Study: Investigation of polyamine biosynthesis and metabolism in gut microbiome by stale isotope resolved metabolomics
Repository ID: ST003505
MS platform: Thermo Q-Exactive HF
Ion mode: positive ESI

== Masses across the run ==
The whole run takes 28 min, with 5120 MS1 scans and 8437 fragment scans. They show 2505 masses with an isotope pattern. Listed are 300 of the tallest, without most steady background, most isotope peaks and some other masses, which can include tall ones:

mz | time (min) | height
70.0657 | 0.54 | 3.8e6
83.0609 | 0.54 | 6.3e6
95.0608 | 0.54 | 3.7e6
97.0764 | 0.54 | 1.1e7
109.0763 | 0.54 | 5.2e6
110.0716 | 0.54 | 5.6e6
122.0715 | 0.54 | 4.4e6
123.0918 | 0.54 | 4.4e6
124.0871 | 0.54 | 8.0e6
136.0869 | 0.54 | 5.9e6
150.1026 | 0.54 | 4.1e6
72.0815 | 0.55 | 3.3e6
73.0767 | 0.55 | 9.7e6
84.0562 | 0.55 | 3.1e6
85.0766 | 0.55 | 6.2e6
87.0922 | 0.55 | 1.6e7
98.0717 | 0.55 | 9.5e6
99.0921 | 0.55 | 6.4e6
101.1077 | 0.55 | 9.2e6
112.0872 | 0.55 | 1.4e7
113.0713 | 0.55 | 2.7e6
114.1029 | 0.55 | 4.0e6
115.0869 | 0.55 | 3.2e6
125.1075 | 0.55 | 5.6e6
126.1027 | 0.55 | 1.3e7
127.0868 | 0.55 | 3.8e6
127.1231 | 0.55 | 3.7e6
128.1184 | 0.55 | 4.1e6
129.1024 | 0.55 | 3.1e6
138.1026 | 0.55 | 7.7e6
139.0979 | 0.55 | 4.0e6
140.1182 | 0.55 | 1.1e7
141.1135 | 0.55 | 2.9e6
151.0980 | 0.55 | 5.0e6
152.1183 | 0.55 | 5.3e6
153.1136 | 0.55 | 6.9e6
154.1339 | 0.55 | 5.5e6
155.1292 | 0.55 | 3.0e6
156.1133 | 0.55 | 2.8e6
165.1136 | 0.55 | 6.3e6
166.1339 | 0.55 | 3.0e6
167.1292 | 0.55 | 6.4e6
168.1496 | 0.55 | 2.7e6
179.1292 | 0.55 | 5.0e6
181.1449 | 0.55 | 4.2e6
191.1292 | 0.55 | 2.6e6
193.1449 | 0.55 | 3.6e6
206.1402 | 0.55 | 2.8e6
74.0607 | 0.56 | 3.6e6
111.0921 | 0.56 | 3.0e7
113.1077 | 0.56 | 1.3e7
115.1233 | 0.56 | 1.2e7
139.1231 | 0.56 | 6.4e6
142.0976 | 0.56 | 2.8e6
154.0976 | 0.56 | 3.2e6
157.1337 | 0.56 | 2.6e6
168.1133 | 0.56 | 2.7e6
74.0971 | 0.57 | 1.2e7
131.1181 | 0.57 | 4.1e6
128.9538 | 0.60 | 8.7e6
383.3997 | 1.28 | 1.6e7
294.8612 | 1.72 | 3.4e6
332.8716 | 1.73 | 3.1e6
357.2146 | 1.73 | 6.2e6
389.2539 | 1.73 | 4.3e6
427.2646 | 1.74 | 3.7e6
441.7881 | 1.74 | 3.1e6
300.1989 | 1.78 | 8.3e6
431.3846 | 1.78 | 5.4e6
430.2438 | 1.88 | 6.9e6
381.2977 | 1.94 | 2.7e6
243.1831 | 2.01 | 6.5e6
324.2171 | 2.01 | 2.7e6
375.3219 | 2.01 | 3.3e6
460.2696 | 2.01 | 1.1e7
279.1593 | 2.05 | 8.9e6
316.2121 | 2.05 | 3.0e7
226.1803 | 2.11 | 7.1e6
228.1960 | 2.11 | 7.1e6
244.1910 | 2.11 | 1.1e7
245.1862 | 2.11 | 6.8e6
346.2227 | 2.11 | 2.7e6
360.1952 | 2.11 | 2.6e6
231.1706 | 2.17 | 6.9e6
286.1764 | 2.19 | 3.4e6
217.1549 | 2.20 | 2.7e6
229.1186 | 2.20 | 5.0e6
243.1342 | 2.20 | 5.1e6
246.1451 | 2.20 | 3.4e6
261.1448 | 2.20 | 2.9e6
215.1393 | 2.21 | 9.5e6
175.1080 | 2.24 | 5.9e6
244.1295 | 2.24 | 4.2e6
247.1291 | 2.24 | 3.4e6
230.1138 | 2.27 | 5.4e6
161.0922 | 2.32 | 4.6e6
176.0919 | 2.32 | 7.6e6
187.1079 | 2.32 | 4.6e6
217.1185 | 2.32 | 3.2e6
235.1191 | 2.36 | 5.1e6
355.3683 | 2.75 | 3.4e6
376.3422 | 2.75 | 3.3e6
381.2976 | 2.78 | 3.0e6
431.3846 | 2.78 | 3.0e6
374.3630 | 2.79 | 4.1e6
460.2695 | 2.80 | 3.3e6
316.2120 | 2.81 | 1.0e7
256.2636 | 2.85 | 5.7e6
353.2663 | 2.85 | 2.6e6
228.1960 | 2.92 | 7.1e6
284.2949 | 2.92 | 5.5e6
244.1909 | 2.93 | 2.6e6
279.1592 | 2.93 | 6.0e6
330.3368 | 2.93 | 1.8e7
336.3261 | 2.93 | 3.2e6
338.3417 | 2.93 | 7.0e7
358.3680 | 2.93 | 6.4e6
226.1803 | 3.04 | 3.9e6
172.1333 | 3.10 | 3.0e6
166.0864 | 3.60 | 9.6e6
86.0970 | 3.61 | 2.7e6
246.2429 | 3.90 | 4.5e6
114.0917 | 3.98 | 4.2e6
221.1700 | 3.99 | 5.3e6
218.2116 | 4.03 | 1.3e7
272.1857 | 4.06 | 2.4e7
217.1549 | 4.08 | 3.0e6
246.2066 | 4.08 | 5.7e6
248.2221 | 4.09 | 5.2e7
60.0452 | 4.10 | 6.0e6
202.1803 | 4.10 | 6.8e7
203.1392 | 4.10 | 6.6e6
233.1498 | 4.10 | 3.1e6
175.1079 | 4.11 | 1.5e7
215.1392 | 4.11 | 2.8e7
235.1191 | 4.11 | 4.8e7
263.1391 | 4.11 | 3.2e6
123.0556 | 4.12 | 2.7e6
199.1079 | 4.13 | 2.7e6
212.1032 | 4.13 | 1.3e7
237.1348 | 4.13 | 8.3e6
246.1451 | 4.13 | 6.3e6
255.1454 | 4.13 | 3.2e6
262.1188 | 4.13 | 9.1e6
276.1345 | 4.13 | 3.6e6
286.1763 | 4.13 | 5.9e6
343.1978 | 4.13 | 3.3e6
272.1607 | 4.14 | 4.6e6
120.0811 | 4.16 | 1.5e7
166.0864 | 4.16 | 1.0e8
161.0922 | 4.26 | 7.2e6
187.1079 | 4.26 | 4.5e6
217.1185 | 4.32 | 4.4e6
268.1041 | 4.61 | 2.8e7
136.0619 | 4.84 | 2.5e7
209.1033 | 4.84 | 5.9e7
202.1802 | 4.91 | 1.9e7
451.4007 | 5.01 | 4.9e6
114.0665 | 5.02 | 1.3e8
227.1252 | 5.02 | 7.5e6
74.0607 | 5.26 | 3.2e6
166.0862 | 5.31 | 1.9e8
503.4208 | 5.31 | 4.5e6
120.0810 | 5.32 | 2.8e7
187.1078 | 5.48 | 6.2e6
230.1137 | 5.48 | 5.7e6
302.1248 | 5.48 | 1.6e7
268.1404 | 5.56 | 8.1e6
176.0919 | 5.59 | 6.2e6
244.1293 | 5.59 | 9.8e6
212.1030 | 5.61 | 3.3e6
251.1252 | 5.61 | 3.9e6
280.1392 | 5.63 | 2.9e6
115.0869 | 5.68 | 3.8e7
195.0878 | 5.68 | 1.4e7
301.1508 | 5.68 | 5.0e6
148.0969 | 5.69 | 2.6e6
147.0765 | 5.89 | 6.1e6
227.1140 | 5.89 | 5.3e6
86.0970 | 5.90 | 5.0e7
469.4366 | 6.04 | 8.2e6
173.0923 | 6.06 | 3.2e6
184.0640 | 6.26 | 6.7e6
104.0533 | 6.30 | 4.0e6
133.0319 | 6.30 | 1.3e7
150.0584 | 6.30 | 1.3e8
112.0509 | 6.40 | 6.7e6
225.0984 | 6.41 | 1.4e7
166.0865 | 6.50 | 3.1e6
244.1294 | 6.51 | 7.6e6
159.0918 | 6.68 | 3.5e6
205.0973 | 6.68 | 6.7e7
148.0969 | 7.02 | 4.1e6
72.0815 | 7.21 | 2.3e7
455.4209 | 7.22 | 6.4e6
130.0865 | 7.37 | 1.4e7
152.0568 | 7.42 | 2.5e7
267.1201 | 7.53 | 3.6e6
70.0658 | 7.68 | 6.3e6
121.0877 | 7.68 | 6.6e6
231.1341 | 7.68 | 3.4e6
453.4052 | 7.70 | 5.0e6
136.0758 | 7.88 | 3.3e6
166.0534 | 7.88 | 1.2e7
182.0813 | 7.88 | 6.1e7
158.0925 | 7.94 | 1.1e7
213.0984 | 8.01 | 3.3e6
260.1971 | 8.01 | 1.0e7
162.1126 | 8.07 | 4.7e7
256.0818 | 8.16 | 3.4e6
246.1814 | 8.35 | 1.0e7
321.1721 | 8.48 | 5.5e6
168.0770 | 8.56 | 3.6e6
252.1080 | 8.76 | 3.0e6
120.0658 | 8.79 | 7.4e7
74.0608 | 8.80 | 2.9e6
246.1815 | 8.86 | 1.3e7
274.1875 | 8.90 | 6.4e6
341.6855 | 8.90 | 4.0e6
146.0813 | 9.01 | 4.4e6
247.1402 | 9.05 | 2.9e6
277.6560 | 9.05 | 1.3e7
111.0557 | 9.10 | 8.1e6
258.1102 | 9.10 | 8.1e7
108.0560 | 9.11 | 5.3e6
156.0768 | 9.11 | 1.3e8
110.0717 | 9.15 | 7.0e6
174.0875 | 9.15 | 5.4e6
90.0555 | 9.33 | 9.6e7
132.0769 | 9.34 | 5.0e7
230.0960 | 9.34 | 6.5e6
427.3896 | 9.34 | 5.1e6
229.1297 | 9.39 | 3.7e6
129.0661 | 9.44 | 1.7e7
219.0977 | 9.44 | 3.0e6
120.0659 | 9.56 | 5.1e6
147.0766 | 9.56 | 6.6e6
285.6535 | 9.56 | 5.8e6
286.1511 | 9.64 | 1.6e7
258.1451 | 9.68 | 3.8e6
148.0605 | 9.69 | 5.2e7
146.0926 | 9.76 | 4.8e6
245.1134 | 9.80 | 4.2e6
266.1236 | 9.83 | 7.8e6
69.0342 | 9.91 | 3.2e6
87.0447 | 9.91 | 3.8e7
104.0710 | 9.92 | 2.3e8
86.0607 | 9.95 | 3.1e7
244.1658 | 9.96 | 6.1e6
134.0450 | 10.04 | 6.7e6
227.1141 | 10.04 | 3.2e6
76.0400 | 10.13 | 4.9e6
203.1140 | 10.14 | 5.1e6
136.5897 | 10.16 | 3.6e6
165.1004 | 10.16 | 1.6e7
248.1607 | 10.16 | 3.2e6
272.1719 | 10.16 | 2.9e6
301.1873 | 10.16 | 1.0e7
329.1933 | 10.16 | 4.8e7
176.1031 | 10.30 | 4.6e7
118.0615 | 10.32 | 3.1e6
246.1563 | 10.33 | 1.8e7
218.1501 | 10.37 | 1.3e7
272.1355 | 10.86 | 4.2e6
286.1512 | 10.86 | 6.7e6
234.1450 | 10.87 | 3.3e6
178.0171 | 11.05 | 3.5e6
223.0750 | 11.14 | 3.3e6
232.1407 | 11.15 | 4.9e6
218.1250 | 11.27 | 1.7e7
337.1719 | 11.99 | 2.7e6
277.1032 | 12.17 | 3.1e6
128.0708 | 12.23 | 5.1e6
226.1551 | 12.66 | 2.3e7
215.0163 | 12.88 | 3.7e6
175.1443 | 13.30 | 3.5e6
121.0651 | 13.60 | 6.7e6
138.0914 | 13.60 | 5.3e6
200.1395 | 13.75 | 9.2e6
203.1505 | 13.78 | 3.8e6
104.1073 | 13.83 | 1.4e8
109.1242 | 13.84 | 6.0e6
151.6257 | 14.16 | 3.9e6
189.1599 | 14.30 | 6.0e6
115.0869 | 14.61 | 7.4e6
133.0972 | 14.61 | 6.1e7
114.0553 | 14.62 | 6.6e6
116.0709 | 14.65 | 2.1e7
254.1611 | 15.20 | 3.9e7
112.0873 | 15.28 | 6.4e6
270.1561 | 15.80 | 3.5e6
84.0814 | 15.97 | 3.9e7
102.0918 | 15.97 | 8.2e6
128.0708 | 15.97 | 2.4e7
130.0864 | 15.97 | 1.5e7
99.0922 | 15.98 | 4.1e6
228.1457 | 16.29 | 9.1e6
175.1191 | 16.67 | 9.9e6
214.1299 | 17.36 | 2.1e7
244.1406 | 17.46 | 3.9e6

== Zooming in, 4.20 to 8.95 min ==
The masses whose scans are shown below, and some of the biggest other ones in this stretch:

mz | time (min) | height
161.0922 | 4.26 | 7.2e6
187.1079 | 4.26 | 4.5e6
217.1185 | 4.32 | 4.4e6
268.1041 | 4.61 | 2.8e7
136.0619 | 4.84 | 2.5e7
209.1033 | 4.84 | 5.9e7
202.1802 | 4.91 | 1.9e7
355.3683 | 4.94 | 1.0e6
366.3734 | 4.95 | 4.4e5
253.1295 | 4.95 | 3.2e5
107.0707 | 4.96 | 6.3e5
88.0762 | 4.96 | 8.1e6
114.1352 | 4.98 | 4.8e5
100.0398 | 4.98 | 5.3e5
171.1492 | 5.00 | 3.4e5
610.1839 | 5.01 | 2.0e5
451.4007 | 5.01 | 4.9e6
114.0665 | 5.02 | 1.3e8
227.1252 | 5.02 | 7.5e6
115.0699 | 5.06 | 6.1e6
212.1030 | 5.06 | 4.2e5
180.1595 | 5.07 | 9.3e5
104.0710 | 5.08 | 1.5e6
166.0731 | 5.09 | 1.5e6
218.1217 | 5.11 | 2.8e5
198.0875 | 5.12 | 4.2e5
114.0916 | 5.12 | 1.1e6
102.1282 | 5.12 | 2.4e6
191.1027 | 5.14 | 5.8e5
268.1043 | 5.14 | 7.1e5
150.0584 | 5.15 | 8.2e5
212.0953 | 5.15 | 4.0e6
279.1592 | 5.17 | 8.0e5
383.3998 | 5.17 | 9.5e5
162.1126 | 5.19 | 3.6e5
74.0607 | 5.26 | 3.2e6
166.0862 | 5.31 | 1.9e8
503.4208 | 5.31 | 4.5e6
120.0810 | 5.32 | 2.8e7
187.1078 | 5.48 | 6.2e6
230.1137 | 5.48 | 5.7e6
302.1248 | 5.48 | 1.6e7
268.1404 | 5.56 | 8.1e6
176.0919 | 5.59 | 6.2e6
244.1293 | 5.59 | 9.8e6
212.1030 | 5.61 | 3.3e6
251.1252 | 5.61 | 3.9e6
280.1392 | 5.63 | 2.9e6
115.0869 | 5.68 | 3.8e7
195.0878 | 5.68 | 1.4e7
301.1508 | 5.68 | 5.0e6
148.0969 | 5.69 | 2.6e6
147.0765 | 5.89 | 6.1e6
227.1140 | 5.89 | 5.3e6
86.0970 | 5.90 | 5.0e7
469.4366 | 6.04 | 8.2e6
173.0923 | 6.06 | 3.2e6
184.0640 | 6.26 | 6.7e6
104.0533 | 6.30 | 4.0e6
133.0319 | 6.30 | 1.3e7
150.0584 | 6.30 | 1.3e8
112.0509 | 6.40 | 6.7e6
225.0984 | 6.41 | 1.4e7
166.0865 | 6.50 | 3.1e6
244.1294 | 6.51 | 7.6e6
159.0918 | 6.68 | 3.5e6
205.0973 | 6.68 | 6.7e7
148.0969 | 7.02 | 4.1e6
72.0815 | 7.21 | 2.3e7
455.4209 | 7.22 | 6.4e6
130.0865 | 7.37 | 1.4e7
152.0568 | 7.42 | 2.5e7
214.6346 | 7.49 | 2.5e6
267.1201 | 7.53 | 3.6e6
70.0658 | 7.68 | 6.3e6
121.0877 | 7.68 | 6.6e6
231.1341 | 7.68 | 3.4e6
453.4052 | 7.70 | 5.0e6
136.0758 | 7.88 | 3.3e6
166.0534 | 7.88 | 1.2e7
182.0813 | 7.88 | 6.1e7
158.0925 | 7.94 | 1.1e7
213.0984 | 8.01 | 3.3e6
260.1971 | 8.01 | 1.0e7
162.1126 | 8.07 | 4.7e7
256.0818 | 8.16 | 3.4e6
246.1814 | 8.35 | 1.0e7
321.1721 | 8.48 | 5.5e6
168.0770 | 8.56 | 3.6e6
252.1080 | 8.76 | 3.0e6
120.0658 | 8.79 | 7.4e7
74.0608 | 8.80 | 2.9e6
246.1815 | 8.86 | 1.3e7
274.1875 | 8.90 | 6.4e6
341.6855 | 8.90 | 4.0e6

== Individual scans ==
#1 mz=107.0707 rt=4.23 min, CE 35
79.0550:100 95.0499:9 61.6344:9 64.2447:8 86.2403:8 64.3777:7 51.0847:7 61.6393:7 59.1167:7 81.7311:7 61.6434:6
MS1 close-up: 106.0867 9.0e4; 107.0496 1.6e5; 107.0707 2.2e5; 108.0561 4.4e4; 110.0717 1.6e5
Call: Best ion formula, uncertain: C4H11O3+. Possibly formed in the source. Much of the strong signal is not assigned to this ion.

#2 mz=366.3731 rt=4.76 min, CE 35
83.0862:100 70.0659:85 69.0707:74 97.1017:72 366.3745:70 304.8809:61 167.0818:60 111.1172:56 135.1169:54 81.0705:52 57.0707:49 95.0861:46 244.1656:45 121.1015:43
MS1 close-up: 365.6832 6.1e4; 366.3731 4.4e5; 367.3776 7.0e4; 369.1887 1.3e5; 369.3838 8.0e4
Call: Ion formula C24H48NO+; adduct and structure open. Class: Fatty Acyls.
Peak formulas, by exact mass: 57.0707 C4H9+; 69.0707 C5H9+; 70.0659 C4H8N+; 81.0705 C6H9+; 83.0862 C6H11+; 95.0861 C7H11+; 97.1017 C7H13+; 111.1172 C8H15+; 121.1015 C9H13+; 135.1169 C10H15+; 366.3745 precursor

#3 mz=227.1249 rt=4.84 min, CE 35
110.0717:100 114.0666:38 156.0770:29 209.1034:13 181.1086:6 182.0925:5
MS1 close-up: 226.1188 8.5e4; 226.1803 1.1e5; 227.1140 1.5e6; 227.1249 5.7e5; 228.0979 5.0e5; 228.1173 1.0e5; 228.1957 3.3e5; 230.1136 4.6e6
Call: [2M+H]+ of C4H7N3O; best candidate, uncertain: Creatinine, CN1CC(=O)NC1=N. Another ion of the same compound would help confirm this. The spectrum may be mixed.
Peak formulas, by exact mass: 110.0717 C5H8N3+; 114.0666 C4H8N3O+; 156.0770 C6H10N3O2+ (C2H5N3 lost)

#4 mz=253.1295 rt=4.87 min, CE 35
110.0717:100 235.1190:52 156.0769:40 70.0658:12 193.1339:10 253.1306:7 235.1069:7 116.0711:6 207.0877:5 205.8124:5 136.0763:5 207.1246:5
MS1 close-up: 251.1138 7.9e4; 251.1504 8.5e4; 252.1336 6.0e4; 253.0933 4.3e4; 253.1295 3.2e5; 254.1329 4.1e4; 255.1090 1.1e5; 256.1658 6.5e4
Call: [M+H]+ of C11H16N4O3; a weak lead is Histidylproline, NC(Cc1c[nH]cn1)C(=O)N1CCCC1C(=O)O or something close to it. Class: Carboxylic acids and derivatives.
Ranked candidates for C11H16N4O3 [M+H]+: 43% Histidylproline, NC(Cc1c[nH]cn1)C(=O)N1CCCC1C(=O)O; 3% Pro-His, O=C(O)C(Cc1cnc[nH]1)NC(=O)C1CCCN1; 54% not listed
Peak formulas, by exact mass: 70.0658 C4H8N+; 110.0717 C5H8N3+; 116.0711 C5H10NO2+; 136.0763 C8H10NO+; 156.0769 C6H10N3O2+ (C5H7NO lost); 207.0877 C9H11N4O2+ (C2H6O lost); 207.1246 C10H15N4O+ (CH2O2 lost); 235.1190 C11H15N4O2+ (H2O lost); 253.1306 precursor

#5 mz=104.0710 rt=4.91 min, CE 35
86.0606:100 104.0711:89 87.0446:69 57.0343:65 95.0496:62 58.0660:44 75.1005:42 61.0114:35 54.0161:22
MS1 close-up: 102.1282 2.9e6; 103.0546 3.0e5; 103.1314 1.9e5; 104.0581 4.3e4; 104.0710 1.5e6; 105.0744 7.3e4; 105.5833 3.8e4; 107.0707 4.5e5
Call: [M+H]+ of C4H9NO2; best candidate, uncertain: 3-aminoisobutanoic acid, CC(CN)C(=O)O. Class: Carboxylic acids and derivatives.
Ranked candidates for C4H9NO2 [M+H]+: 66% 3-aminoisobutanoic acid, CC(CN)C(=O)O; 34% not listed
Peak formulas, by exact mass: 57.0343 C3H5O+ (CH5NO lost); 58.0660 C3H8N+ (CH2O2 lost); 86.0606 C4H8NO+ (H2O lost); 87.0446 C4H7O2+ (NH3 lost); 104.0711 precursor

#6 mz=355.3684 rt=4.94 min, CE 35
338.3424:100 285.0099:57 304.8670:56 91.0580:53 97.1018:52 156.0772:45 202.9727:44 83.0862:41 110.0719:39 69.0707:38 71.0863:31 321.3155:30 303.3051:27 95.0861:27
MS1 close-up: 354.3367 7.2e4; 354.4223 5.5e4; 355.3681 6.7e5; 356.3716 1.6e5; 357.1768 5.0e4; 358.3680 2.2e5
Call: C22H47N2O+; most likely C22H43NO as [M+NH4]+. No structure assigned.

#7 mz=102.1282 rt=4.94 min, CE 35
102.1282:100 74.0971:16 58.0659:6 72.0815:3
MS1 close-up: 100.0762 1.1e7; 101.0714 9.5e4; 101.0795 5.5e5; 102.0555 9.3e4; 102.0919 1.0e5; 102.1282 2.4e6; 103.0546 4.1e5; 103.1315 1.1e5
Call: [M+H]+ of C6H15N; best candidate, uncertain: Triethylamine, CCN(CC)CC. Class: Organonitrogen compounds.
Ranked candidates for C6H15N [M+H]+: 55% Triethylamine, CCN(CC)CC; 45% not listed
Peak formulas, by exact mass: 58.0659 C3H8N+ (C3H8 lost); 72.0815 C4H10N+ (C2H6 lost); 74.0971 C4H12N+ (C2H4 lost); 102.1282 precursor

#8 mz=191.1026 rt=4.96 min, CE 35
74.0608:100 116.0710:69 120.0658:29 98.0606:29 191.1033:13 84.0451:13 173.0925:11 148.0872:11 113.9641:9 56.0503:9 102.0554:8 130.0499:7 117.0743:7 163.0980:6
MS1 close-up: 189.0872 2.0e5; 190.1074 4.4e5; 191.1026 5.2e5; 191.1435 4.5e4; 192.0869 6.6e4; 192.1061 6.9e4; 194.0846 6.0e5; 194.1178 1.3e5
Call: [M+H]+ of C7H14N2O4; a weak lead is alanyl-threonine, CC(N)C(=O)NC(C(=O)O)C(C)O or something close to it. Class: Carboxylic acids and derivatives.
Peak formulas, by exact mass: 56.0503 C3H6N+; 74.0608 C3H8NO+; 84.0451 C4H6NO+; 98.0606 C5H8NO+ (C2H7NO3 lost); 102.0554 C4H8NO2+ (C3H7NO2 lost); 116.0710 C5H10NO2+ (C2H5NO2 lost); 120.0658 C4H10NO3+ (C3H5NO lost); 130.0499 C5H8NO3+ (C2H7NO lost); 173.0925 C7H13N2O3+ (H2O lost); 191.1033 precursor

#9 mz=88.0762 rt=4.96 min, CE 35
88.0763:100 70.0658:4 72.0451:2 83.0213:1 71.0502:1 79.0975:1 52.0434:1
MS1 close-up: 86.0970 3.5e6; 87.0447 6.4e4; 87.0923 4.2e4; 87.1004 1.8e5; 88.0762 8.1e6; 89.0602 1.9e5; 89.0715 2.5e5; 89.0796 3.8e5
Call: C4H10NO+; most likely C4H9NO as [M+H]+. No structure assigned.
Peak formulas, by exact mass: 70.0658 C4H8N+ (H2O lost); 71.0502 C4H7O+ (NH3 lost); 72.0451 C3H6NO+ (CH4 lost); 88.0763 precursor

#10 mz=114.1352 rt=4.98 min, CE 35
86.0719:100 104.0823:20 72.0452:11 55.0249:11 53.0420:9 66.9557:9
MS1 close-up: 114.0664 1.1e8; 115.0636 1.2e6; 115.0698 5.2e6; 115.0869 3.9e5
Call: No confident match or formula. The spectrum may be mixed.

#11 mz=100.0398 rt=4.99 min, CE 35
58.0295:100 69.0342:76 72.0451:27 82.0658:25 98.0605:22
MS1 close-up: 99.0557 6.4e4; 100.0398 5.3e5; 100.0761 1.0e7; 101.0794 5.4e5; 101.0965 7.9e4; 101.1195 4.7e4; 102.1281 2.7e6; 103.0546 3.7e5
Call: Best ion formula, uncertain: C4H6NO2+. The spectrum may be mixed.
Peak formulas, by exact mass: 58.0295 C2H4NO+ (C2H2O lost); 72.0451 C3H6NO+ (CO lost)

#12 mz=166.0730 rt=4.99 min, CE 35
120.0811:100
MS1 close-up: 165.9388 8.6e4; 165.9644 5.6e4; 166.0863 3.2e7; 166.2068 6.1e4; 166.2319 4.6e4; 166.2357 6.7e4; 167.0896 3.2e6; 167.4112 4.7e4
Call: Best ion formula, uncertain: C6H8N5O+. Much of the strong signal is not assigned to this ion. The spectrum may be mixed.

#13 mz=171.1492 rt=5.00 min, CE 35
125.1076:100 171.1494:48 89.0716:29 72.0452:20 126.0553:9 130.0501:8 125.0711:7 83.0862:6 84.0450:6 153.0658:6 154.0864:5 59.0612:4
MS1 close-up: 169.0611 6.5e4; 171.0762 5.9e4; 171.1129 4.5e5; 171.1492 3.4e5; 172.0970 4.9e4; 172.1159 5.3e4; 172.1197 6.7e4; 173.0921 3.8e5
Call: [M+H]+ of C9H18N2O; a weak lead is 3-Cyclohexyl-1,1-dimethylurea, CN(C)C(=O)NC1CCCCC1 or something close to it. The spectrum may be mixed.
Ranked candidates for C9H18N2O [M+H]+: 18% 3-Cyclohexyl-1,1-dimethylurea, CN(C)C(=O)NC1CCCCC1; 82% not listed
Peak formulas, by exact mass: 59.0612 C2H7N2+; 72.0452 C3H6NO+ (C6H13N lost); 83.0862 C6H11+ (C3H8N2O lost); 84.0450 C4H6NO+ (C5H13N lost); 89.0716 C3H9N2O+ (C6H10 lost); 125.1076 C7H13N2+ (C2H6O lost); 171.1494 precursor

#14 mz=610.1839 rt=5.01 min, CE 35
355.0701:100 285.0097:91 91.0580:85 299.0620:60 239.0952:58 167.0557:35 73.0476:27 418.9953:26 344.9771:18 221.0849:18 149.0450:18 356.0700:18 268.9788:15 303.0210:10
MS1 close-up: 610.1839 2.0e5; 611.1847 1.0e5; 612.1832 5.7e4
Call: Likely siloxane background ion.

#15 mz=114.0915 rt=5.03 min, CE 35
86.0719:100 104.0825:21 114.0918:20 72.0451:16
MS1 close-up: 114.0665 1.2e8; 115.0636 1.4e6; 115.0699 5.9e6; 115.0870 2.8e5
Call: C6H12NO+; most likely C6H11NO as [M+H]+. No structure assigned. The spectrum may be mixed.

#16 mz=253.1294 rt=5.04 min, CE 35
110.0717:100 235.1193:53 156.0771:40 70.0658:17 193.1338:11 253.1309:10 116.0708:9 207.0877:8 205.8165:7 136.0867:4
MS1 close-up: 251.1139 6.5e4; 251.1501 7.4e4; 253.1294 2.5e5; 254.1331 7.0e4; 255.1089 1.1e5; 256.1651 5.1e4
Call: [M+H]+ of C11H16N4O3; a weak lead is Histidylproline, NC(Cc1c[nH]cn1)C(=O)N1CCCC1C(=O)O or something close to it. Class: Carboxylic acids and derivatives.
Ranked candidates for C11H16N4O3 [M+H]+: 43% Histidylproline, NC(Cc1c[nH]cn1)C(=O)N1CCCC1C(=O)O; 3% Pro-His, O=C(O)C(Cc1cnc[nH]1)NC(=O)C1CCCN1; 54% not listed
Peak formulas, by exact mass: 70.0658 C4H8N+; 110.0717 C5H8N3+; 116.0708 C5H10NO2+; 136.0867 C7H10N3+; 156.0771 C6H10N3O2+ (C5H7NO lost); 207.0877 C9H11N4O2+ (C2H6O lost); 235.1193 C11H15N4O2+ (H2O lost); 253.1309 precursor

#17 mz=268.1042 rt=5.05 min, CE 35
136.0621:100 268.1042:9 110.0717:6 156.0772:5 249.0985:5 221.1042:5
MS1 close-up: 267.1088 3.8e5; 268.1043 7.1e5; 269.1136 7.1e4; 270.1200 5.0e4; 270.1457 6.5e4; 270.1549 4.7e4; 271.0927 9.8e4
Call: [M+H]+ of C10H13N5O4; best candidate, uncertain: Adenosine, Nc1ncnc2c1ncn2C1OC(CO)C(O)C1O. Class: Purine nucleosides.
Ranked candidates for C10H13N5O4 [M+H]+: 69% Adenosine, Nc1ncnc2c1ncn2C1OC(CO)C(O)C1O; 31% not listed
Peak formulas, by exact mass: 110.0717 C5H8N3+; 136.0621 C5H6N5+; 156.0772 C6H10N3O2+; 268.1042 precursor

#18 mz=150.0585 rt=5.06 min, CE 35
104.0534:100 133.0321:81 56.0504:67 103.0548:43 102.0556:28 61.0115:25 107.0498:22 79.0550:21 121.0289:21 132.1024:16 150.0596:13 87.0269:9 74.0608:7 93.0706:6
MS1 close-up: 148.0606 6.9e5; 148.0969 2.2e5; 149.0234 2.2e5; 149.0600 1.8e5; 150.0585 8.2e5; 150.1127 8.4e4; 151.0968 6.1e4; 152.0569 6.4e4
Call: [M+H]+ of C5H11NO2S, probably Methionine, CSCCC(N)C(=O)O. Class: Carboxylic acids and derivatives.
Ranked candidates for C5H11NO2S [M+H]+: 82% Methionine, CSCCC(N)C(=O)O; 18% not listed
Peak formulas, by exact mass: 56.0504 C3H6N+ (C2H6O2S lost); 61.0115 C2H5S+ (C3H7NO2 lost); 74.0608 C3H8NO+ (C2H4OS lost); 87.0269 C4H7S+ (CH5NO2 lost); 102.0556 C4H8NO2+ (CH4S lost); 104.0534 C4H10NS+ (CH2O2 lost); 133.0321 C5H9O2S+ (NH3 lost); 150.0596 precursor

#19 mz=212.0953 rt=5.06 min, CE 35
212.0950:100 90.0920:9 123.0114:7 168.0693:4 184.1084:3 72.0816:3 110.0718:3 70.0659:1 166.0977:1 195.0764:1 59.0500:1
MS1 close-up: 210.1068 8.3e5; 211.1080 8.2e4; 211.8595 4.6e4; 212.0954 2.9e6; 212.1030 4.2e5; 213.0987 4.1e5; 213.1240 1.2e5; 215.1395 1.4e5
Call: Best ion formula, uncertain: C7H18NO4S+. Class: Organic sulfonic acids and derivatives.
Ranked candidates for C7H17NO4S [M]+: 37% C[N+](C)(CCO)CCCS(=O)(=O)[O-]; 63% not listed
Peak formulas, by exact mass: 59.0500 C3H7O+; 70.0659 C4H8N+; 72.0816 C4H10N+; 90.0920 C4H12NO+; 123.0114 C3H7O3S+ (C4H11NO lost); 168.0693 C5H14NO3S+ (C2H4O lost); 212.0950 precursor

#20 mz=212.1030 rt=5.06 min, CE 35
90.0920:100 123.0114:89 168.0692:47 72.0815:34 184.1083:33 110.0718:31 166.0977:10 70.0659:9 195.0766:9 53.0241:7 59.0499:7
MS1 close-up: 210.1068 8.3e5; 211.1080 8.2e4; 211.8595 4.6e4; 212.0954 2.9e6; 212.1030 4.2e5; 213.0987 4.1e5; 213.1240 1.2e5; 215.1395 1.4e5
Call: Precursor loses CO to 184.1083. By mass alone: 166.0977 C8H12N3O+, 110.0718 C5H8N3+, 90.0920 C4H12NO+, 72.0815 C4H10N+, 70.0659 C4H8N+, 59.0499 C3H7O+. Commonly read as 110.0718 (histidine immonium), though other structures fit. The spectrum may be mixed.

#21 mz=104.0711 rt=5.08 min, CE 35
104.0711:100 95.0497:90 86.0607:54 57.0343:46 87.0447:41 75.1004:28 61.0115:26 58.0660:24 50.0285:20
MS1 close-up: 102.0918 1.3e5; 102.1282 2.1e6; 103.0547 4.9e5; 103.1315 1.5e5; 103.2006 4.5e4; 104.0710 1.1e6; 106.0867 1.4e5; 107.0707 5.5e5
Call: C4H10NO2+; most likely C4H9NO2 as [M+H]+. No structure assigned.
Ranked candidates for C4H9NO2 [M+H]+: 16% 3-aminoisobutanoic acid, CC(CN)C(=O)O; 84% not listed
Peak formulas, by exact mass: 57.0343 C3H5O+ (CH5NO lost); 58.0660 C3H8N+ (CH2O2 lost); 86.0607 C4H8NO+ (H2O lost); 87.0447 C4H7O2+ (NH3 lost); 104.0711 precursor

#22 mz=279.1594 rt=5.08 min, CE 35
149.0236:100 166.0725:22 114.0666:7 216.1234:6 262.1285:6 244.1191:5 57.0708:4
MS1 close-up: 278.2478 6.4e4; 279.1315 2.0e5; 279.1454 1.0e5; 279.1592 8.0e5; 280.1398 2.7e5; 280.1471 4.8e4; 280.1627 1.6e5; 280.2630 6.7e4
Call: C16H23O4+; most likely C16H22O4 as [M+H]+. No structure assigned. Class: Benzene and substituted derivatives.
Ranked candidates for C16H22O4 [M+H]+: 43% Dibutyl phthalate, CCCCOC(=O)c1ccccc1C(=O)OCCCC; 10% Diisobutyl phthalate, CC(C)COC(=O)c1ccccc1C(=O)OCC(C)C; 4% MEHP, CCCCC(CC)COC(=O)c1ccccc1C(=O)O; 4% Octyl hydrogen phthalate, CCCCCCCCOC(=O)c1ccccc1C(=O)O; 39% not listed
Peak formulas, by exact mass: 57.0708 C4H9+; 149.0236 C8H5O3+

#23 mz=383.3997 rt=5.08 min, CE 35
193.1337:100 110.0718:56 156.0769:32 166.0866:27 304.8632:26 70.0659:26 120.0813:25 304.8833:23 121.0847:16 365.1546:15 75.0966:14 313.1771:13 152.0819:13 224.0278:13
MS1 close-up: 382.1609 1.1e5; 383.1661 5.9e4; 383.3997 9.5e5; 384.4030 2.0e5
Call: Best ion formula, uncertain: C24H51N2O+. Another ion of the same compound would help confirm this. Much of the strong signal is not assigned to this ion.

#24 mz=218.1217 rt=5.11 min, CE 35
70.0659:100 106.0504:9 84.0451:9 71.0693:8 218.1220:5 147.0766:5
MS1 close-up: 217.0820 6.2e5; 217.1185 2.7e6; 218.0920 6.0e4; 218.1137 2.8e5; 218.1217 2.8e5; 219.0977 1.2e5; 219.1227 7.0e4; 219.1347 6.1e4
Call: [M+H]+ of C9H16N2O4; a weak lead is prolylthreonine, CC(O)C(NC(=O)C1CCCN1)C(=O)O or something close to it. Class: Carboxylic acids and derivatives. What was isolated is the M+1 isotope of that ion. The spectrum may be mixed.

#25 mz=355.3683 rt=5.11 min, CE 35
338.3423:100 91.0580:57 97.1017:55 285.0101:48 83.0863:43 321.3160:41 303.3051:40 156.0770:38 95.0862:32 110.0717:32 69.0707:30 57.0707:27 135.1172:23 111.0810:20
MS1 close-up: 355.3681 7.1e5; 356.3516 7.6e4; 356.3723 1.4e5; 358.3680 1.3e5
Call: C22H47N2O+; most likely C22H43NO as [M+NH4]+. No structure assigned.
Peak formulas, by exact mass: 57.0707 C4H9+; 69.0707 C5H9+; 83.0863 C6H11+; 95.0862 C7H11+; 97.1017 C7H13+; 111.0810 C7H11O+; 135.1172 C10H15+; 338.3423 C22H44NO+ (NH3 lost)

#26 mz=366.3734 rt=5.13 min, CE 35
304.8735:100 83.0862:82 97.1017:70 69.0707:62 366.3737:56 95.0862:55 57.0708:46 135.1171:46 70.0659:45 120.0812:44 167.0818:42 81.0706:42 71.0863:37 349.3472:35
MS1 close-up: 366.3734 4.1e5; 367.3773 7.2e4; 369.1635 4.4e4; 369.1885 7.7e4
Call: Ion formula C24H48NO+; adduct and structure open. Class: Fatty Acyls.
Peak formulas, by exact mass: 57.0708 C4H9+; 69.0707 C5H9+; 70.0659 C4H8N+; 71.0863 C5H11+; 81.0706 C6H9+; 83.0862 C6H11+; 95.0862 C7H11+; 97.1017 C7H13+; 135.1171 C10H15+; 349.3472 C24H45O+ (NH3 lost); 366.3737 precursor

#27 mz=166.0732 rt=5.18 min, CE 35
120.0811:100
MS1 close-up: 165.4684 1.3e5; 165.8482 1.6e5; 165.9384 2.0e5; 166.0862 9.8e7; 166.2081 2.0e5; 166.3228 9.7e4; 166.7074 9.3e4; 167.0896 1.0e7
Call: Best ion formula, uncertain: C6H8N5O+. Much of the strong signal is not assigned to this ion. The spectrum may be mixed.

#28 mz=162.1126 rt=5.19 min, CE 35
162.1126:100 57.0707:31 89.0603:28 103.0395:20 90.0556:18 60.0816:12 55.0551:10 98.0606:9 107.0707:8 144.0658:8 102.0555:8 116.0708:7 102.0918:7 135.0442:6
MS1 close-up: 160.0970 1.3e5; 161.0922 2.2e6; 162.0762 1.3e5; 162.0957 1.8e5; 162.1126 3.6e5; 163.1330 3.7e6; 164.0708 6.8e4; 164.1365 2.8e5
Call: Ion formula C7H16NO3+; adduct and structure open. Class: Organonitrogen compounds.
Peak formulas, by exact mass: 55.0551 C4H7+; 57.0707 C4H9+; 60.0816 C3H10N+; 89.0603 C4H9O2+ (C3H7NO lost); 90.0556 C3H8NO2+ (C4H8O lost); 98.0606 C5H8NO+; 102.0555 C4H8NO2+ (C3H8O lost); 102.0918 C5H12NO+ (C2H4O2 lost); 103.0395 C4H7O3+ (C3H9N lost); 107.0707 C4H11O3+ (C3H5N lost); 116.0708 C5H10NO2+ (C2H6O lost); 162.1126 precursor

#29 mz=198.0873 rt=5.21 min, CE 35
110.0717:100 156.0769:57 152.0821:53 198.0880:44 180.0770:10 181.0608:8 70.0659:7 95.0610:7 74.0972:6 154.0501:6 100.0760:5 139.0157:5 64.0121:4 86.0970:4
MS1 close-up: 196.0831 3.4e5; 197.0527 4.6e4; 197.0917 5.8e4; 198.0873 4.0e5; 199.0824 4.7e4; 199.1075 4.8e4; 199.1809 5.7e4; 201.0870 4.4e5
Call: Level 2: N-Acetylhistidine | C8H11N3O3 | [M+H]+ | CC(=O)NC(Cc1cnc[nH]1)C(=O)O. (Organic acids and derivatives > Carboxylic acids and derivatives).
Peak formulas, by exact mass: 95.0610 C5H7N2+; 110.0717 C5H8N3+ histidine immonium; 152.0821 C7H10N3O+ (CH2O2 lost); 156.0769 C6H10N3O2+ (C2H2O lost); 180.0770 C8H10N3O2+ (H2O lost); 198.0880 precursor

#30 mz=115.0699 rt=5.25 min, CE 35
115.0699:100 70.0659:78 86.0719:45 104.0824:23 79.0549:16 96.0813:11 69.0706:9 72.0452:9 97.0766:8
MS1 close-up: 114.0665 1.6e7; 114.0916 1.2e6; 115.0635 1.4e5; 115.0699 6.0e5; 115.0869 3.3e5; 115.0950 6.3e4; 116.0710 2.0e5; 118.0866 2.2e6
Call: Best ion formula, uncertain: C4H8N3O+. What was isolated is the M+1 isotope of that ion.

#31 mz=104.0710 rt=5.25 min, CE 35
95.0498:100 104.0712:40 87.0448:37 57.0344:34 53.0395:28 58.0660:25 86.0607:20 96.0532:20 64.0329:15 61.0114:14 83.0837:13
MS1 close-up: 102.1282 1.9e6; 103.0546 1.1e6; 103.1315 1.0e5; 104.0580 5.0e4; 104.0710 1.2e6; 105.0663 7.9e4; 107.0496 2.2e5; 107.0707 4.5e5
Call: C4H10NO2+; most likely C4H9NO2 as [M+H]+. No structure assigned.

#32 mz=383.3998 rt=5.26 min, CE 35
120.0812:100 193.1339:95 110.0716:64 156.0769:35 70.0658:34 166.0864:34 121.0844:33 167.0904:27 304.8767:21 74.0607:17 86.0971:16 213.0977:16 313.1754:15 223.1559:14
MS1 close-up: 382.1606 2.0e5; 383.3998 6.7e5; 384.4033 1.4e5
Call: Best ion formula, uncertain: C24H51N2O+. Another ion of the same compound would help confirm this.

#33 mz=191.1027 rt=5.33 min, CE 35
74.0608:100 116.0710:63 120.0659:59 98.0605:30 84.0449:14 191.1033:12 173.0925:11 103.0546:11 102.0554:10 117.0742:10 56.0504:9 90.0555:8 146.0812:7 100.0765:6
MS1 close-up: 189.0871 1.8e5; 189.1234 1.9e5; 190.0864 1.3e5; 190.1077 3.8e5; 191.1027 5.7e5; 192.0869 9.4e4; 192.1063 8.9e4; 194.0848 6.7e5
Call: [M+H]+ of C7H14N2O4; a weak lead is alanyl-threonine, CC(N)C(=O)NC(C(=O)O)C(C)O or something close to it. Class: Carboxylic acids and derivatives.
Peak formulas, by exact mass: 56.0504 C3H6N+; 74.0608 C3H8NO+; 84.0449 C4H6NO+; 90.0555 C3H8NO2+; 98.0605 C5H8NO+ (C2H7NO3 lost); 100.0765 C5H10NO+ (C2H5NO3 lost); 102.0554 C4H8NO2+ (C3H7NO2 lost); 116.0710 C5H10NO2+ (C2H5NO2 lost); 120.0659 C4H10NO3+ (C3H5NO lost); 146.0812 C6H12NO3+ (CH3NO lost); 173.0925 C7H13N2O3+ (H2O lost); 191.1033 precursor

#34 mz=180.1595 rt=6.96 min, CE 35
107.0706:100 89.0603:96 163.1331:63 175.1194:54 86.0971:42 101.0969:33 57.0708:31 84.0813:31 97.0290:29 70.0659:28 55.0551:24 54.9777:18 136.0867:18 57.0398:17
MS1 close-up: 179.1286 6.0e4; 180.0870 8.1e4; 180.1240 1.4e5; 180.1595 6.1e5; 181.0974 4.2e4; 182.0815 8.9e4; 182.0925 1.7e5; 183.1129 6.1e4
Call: Ion formula C8H22NO3+; adduct and structure open.
Peak formulas, by exact mass: 55.0551 C4H7+; 57.0708 C4H9+; 70.0659 C4H8N+; 84.0813 C5H10N+; 86.0971 C5H12N+; 89.0603 C4H9O2+; 101.0969 C6H13O+; 107.0706 C4H11O3+ (C4H11N lost); 163.1331 C8H19O3+ (NH3 lost)

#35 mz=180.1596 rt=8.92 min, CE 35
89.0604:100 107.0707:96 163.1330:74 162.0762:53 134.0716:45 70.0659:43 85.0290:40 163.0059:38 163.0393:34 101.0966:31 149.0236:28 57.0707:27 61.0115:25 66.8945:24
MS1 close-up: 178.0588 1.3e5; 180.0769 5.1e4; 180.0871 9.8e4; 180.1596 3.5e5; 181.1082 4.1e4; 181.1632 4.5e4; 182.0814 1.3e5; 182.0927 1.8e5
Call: Best ion formula, uncertain: C8H22NO3+.

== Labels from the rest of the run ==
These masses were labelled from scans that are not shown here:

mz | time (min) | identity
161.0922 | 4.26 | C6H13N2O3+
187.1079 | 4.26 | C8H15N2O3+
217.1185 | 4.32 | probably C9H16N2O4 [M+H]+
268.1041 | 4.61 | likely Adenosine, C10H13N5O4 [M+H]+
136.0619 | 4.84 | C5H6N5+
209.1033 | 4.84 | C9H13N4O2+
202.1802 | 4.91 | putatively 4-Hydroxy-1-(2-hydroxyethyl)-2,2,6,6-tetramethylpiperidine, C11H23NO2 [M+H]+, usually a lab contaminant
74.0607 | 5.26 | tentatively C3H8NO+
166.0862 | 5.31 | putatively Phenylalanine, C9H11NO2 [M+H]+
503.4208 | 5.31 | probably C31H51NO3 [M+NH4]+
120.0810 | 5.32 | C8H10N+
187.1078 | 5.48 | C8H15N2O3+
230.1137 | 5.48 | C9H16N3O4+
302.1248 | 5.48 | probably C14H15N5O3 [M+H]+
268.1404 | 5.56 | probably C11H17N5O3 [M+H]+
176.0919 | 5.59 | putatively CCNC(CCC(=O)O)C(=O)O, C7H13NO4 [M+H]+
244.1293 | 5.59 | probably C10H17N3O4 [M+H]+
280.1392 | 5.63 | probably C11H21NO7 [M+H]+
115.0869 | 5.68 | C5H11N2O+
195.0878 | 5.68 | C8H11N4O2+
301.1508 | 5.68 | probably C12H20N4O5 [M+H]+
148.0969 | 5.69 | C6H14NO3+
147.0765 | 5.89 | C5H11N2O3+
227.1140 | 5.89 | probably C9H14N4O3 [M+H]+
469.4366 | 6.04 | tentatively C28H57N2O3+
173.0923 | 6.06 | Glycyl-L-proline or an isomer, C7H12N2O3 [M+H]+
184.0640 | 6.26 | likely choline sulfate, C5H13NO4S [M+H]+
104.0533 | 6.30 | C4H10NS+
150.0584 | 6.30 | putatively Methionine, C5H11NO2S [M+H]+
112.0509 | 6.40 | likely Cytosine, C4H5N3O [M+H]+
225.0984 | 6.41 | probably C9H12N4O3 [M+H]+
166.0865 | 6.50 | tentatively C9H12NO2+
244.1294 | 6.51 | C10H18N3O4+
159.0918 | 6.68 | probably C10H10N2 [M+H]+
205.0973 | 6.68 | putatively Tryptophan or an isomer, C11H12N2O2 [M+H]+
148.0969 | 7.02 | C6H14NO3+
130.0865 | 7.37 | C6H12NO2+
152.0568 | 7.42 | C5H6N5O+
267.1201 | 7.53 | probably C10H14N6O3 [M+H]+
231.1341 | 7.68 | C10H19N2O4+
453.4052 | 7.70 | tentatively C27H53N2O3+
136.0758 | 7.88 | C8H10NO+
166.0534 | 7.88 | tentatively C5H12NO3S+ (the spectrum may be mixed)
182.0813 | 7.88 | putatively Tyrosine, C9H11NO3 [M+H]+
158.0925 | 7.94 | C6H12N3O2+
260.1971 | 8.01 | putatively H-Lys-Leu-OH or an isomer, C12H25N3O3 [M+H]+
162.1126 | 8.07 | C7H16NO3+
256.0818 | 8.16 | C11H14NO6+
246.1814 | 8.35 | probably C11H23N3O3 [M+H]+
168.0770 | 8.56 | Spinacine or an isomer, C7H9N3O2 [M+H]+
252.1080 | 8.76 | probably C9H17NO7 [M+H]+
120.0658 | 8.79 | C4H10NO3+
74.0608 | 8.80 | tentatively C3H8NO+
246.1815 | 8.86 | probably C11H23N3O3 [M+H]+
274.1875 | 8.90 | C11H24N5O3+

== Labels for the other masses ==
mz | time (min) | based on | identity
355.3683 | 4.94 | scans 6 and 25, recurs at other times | probably C22H43NO [M+NH4]+ (perhaps background, or a peak's tail)
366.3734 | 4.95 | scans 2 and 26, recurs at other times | C24H48NO+ (perhaps background, or a peak's tail)
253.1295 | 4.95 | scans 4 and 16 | tentatively Histidylproline or an isomer, C11H16N4O3 [M+H]+
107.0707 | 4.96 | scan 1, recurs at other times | tentatively C4H11O3+ (the spectrum may be mixed) (perhaps background, or a peak's tail)
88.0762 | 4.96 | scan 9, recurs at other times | probably C4H9NO [M+H]+ (perhaps background, or a peak's tail)
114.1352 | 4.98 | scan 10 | unlabelled
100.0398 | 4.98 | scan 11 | tentatively C4H6NO2+ (the spectrum may be mixed)
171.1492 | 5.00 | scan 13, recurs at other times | tentatively 3-Cyclohexyl-1,1-dimethylurea or an isomer, C9H18N2O [M+H]+ (the spectrum may be mixed) (perhaps background, or a peak's tail)
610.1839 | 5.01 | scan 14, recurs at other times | probably a siloxane background ion (perhaps background, or a peak's tail)
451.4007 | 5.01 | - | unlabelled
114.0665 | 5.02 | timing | probably [M+H]+ of the molecule that gives 227.1252 (tentatively Creatinine)
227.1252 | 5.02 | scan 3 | tentatively Creatinine, C4H7N3O [2M+H]+ (the spectrum may be mixed)
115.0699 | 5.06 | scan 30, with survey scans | probably an isotope peak of 114.0665
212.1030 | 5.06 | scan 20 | unlabelled
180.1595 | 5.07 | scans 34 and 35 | C8H22NO3+
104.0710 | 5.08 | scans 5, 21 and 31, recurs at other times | tentatively 3-aminoisobutanoic acid, C4H9NO2 [M+H]+ (perhaps background, or a peak's tail)
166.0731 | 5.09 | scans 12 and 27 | tentatively C6H8N5O+ (the spectrum may be mixed)
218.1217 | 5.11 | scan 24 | perhaps an isotope peak of C9H17N2O4+
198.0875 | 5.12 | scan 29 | putatively N-Acetylhistidine, C8H11N3O3 [M+H]+
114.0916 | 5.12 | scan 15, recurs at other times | probably C6H11NO [M+H]+ (the spectrum may be mixed) (perhaps background, or a peak's tail)
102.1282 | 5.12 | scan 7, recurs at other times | tentatively Triethylamine, C6H15N [M+H]+, usually a lab contaminant (perhaps background, or a peak's tail)
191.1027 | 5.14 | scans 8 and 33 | tentatively alanyl-threonine or an isomer, C7H14N2O4 [M+H]+
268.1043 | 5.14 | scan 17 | tentatively Adenosine, C10H13N5O4 [M+H]+
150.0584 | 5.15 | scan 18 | likely Methionine, C5H11NO2S [M+H]+
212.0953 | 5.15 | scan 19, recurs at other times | tentatively C7H18NO4S+ (perhaps background, or a peak's tail)
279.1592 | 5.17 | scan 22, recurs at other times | probably C16H22O4 [M+H]+ (perhaps background, or a peak's tail)
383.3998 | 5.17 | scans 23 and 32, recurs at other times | tentatively C24H51N2O+ (the spectrum may be mixed) (perhaps background, or a peak's tail)
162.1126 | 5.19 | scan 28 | C7H16NO3+
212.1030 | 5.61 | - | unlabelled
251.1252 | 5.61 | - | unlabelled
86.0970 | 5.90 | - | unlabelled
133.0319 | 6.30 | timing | probably [M+H-NH3]+ of the molecule that gives 150.0584 (putatively Methionine)
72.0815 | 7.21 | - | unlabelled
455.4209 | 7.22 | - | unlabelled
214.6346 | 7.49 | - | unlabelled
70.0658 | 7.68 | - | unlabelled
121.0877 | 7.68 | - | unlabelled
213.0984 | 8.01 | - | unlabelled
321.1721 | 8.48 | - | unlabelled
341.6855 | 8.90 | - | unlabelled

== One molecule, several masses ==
- At 5.02 min, 2 masses probably come from one molecule, tentatively Creatinine (C4H7N3O): 227.1252 [2M+H]+ and 114.0665 [M+H]+.
- At 6.30 min, 2 masses probably come from one molecule, putatively Methionine (C5H11NO2S): 150.0584 [M+H]+ and 133.0319 [M+H-NH3]+.